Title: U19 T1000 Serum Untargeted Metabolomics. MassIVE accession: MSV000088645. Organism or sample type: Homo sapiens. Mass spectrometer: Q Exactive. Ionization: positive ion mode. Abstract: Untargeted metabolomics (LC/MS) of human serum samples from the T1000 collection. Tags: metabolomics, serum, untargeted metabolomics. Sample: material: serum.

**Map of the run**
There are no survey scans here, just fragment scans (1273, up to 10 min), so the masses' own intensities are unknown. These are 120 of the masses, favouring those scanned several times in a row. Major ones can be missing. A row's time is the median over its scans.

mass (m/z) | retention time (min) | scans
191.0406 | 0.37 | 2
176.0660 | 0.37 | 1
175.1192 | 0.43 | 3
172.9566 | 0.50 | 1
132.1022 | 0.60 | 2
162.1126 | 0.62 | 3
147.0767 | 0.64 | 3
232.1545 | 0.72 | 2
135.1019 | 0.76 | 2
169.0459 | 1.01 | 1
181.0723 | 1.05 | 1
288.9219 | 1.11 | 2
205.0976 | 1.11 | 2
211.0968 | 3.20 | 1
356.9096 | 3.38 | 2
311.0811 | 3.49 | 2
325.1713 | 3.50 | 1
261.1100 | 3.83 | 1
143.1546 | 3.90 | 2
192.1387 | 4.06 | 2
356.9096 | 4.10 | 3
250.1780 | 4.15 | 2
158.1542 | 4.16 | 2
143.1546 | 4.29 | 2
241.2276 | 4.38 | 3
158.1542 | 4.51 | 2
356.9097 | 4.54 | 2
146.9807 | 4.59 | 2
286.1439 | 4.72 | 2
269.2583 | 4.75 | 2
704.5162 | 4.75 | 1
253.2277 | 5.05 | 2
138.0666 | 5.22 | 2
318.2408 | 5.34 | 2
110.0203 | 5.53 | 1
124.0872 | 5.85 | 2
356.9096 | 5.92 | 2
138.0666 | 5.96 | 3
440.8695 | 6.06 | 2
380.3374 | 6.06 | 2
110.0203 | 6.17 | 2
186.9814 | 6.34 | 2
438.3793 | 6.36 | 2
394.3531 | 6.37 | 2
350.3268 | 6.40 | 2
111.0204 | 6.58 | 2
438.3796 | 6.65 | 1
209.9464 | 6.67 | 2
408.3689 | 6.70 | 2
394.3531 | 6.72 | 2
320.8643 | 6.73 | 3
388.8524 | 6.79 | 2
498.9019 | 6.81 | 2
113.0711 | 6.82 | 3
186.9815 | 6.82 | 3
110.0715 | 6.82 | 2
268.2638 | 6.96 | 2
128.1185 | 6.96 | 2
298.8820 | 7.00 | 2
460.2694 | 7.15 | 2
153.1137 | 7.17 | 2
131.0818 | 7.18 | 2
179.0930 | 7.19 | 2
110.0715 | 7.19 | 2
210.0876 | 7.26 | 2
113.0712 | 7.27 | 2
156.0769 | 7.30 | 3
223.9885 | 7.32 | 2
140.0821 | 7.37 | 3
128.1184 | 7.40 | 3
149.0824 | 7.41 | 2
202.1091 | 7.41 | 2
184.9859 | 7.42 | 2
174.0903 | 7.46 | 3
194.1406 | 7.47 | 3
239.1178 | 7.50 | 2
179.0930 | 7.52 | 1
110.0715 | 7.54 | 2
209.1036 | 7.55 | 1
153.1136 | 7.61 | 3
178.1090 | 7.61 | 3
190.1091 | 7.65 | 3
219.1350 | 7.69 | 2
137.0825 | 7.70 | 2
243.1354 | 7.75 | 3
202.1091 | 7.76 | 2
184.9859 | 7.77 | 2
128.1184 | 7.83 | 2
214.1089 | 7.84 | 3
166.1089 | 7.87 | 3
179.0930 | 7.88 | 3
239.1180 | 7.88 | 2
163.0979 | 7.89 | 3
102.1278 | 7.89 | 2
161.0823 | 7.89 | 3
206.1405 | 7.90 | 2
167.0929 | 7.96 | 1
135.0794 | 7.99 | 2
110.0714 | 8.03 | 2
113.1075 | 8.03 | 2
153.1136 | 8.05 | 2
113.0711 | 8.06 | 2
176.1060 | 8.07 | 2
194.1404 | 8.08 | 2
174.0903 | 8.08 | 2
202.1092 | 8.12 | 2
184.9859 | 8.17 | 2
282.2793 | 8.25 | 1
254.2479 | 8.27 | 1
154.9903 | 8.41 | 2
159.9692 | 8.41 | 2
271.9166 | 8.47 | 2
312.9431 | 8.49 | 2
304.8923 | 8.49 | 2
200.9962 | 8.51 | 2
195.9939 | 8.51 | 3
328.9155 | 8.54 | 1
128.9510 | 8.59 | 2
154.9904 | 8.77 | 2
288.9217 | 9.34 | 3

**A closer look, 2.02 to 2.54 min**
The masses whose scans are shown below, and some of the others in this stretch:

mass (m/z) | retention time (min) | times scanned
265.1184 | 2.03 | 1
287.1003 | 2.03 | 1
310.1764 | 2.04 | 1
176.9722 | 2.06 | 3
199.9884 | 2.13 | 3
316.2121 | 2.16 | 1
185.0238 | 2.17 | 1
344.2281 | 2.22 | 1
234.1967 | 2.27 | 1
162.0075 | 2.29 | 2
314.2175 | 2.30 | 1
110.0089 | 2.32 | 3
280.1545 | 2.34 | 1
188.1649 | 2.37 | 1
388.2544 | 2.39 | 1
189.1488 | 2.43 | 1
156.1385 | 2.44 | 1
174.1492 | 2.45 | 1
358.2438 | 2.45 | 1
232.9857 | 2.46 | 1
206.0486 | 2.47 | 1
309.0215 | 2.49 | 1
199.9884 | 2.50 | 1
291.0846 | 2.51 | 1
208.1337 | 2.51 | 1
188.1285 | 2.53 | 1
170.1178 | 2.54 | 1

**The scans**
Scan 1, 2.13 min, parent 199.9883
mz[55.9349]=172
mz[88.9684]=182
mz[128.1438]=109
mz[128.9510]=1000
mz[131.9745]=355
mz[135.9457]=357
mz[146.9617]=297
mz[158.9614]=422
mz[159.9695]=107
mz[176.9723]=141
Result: Reads as inorganic or metal-containing ion.

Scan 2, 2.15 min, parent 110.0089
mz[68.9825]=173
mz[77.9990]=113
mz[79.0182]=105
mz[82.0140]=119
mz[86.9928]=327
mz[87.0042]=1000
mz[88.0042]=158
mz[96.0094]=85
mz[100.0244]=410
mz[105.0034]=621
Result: Likely magnesium adduct ion: MgC3H4NO2+.

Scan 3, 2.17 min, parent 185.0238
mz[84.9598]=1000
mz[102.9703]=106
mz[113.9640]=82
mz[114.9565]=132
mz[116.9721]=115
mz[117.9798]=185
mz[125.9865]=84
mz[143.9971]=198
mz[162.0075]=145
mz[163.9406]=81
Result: Reads as inorganic or metal-containing ion.

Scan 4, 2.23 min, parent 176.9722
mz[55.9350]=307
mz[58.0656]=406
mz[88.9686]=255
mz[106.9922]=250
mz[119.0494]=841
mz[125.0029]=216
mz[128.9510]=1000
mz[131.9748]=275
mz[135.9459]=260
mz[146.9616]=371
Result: Reads as inorganic or metal-containing ion.

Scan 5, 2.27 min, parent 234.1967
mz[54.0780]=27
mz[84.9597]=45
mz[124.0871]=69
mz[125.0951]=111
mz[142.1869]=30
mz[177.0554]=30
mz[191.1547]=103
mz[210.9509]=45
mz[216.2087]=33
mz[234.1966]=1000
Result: C14H24N3+; most likely C14H23N3 as [M+H]+. No structure assigned. A better scan would help confirm this.
Peaks: 124.0871: C6H10N3+ | 191.1547: C12H19N2+ (C2H5N lost) | 234.1966: C14H24N3+ precursor

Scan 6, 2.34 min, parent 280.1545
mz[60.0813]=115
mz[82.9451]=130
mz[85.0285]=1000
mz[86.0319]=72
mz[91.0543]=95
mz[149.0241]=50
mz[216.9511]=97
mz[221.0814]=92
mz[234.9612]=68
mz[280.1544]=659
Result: Composition C15H22NO4+; not identified further. A better scan would help confirm this.
Peaks: 60.0813: C3H10N+ | 85.0285: C4H5O2+ | 91.0543: C7H7+ | 149.0241: C8H5O3+ | 221.0814: C12H13O4+ (C3H9N lost) | 280.1544: C15H22NO4+ precursor

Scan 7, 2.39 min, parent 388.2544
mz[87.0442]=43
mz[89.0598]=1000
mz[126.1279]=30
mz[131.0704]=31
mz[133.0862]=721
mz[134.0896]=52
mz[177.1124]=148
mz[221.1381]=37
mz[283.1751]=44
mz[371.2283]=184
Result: Likely Octaethylene glycol, OCCOCCOCCOCCOCCOCCOCCOCCO (C16H34O9, [M+NH4]+). Likely class: Organooxygen compounds.
Ranked candidates for C16H34O9 [M+NH4]+: Octaethylene glycol, OCCOCCOCCOCCOCCOCCOCCOCCO (0.89) | something else (0.11)
Peaks: 87.0442: C4H7O2+ | 89.0598: C4H9O2+ from *CCOCCO | 133.0862: C6H13O3+ from *CCOCCOCCO | 177.1124: C8H17O4+ from *CCOCCOCCOCCO | 283.1751: C12H27O7+ from *OCCOCCOCCOCCOCCOCCO | 371.2283: C16H35O9+ (NH3 lost)

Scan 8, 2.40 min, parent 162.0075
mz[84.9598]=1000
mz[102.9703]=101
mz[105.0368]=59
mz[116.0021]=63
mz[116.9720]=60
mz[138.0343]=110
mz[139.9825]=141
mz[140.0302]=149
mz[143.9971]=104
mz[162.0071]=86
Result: Reads as inorganic or metal-containing ion.

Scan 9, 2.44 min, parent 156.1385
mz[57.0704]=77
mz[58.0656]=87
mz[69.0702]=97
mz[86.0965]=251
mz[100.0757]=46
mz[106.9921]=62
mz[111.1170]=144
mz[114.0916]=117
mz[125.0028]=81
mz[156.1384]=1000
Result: Likely the lipid FA 9:1 amide (C9H17NO, [M+H]+).
Peaks: 57.0704: C4H9+ (C5H9NO lost) | 58.0656: C3H8N+ (C6H10O lost) | 69.0702: C5H9+ (C4H9NO lost) | 86.0965: C5H12N+ (C4H6O lost) | 100.0757: C5H10NO+ (C4H8 lost) | 111.1170: C8H15+ (CH3NO lost) | 114.0916: C6H12NO+ (C3H6 lost) | 156.1384: C9H18NO+ precursor

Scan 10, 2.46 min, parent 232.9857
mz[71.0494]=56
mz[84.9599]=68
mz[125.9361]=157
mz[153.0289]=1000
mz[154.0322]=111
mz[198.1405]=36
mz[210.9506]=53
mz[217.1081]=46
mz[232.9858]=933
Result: Precursor loses SO3 to 153.0289.

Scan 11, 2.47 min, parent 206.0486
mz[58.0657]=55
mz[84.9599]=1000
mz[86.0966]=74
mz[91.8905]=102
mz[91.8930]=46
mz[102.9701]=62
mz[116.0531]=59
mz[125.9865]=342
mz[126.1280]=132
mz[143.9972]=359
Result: By mass alone: 86.0966 C5H12N+, 58.0657 C3H8N+.

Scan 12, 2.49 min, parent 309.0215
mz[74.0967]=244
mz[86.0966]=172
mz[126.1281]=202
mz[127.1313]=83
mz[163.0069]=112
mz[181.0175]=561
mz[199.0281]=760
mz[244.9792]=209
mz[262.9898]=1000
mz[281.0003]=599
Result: Likely calcium adduct ion: CaC11H13N2O4S+.

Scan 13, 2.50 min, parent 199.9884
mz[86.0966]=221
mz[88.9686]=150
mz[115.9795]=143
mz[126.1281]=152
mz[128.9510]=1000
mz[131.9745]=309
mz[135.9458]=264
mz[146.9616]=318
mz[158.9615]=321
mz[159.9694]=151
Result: Reads as inorganic or metal-containing ion.

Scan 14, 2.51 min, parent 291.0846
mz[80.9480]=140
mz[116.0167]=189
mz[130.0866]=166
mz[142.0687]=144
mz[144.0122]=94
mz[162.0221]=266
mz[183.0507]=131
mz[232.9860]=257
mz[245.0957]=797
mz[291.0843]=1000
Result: By mass alone: 130.0866 C6H12NO2+.

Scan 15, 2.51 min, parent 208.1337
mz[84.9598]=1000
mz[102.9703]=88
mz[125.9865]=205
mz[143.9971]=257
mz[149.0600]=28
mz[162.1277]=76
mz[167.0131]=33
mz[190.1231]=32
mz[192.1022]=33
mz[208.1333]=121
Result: Ion formula probably C12H18NO2+. The call may need more than this one scan. Some main peaks are unassigned, so the spectrum may be mixed.

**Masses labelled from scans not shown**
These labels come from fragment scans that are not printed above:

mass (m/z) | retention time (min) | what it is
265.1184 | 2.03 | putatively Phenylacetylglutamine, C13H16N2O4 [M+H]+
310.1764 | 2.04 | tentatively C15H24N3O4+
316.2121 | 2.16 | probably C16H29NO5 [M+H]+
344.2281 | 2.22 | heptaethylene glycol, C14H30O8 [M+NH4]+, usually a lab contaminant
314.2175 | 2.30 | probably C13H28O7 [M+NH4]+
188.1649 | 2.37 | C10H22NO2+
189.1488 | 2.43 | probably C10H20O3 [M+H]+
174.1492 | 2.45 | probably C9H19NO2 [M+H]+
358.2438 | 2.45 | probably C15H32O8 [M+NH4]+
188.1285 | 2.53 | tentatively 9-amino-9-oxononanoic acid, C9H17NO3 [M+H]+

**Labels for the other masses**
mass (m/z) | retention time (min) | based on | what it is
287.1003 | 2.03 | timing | probably [M+Na]+ of the molecule that gives 265.1184 (putatively Phenylacetylglutamine)
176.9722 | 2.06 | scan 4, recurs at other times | probably an inorganic or metal-containing ion (perhaps background, or a peak's tail)
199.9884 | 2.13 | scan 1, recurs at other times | probably an inorganic or metal-containing ion (perhaps background, or a peak's tail)
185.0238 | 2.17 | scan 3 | probably an inorganic or metal-containing ion
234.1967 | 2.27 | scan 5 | probably C14H23N3 [M+H]+
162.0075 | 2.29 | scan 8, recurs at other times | probably an inorganic or metal-containing ion (perhaps background, or a peak's tail)
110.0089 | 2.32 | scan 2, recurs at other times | probably a magnesium adduct ion (perhaps background, or a peak's tail)
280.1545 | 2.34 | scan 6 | probably C15H22NO4+
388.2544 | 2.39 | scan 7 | likely Octaethylene glycol, C16H34O9 [M+NH4]+, usually a lab contaminant
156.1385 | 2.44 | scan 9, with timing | likely FA 9:1 amide, C9H17NO [M+H]+, though it may just be [M+H-H2O]+ of the molecule that gives 174.1492 (C9H19NO2)
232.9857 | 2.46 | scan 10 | unlabelled
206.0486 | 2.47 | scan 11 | unlabelled
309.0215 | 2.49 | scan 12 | probably a calcium adduct ion
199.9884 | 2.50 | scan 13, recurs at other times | probably an inorganic or metal-containing ion (perhaps background, or a peak's tail)
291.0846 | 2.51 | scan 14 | unlabelled
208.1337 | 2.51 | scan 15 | tentatively C12H18NO2+ (the spectrum may be mixed)
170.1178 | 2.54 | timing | probably [M+H-H2O]+ of the molecule that gives 188.1285 (tentatively 9-amino-9-oxononanoic acid)

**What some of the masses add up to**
- At 2.03 min, 2 masses probably come from one molecule, putatively Phenylacetylglutamine (C13H16N2O4): 265.1184 [M+H]+ and 287.1003 [M+Na]+.
- At 2.53 min, 2 masses probably come from one molecule, tentatively 9-amino-9-oxononanoic acid (C9H17NO3): 188.1285 [M+H]+ and 170.1178 [M+H-H2O]+.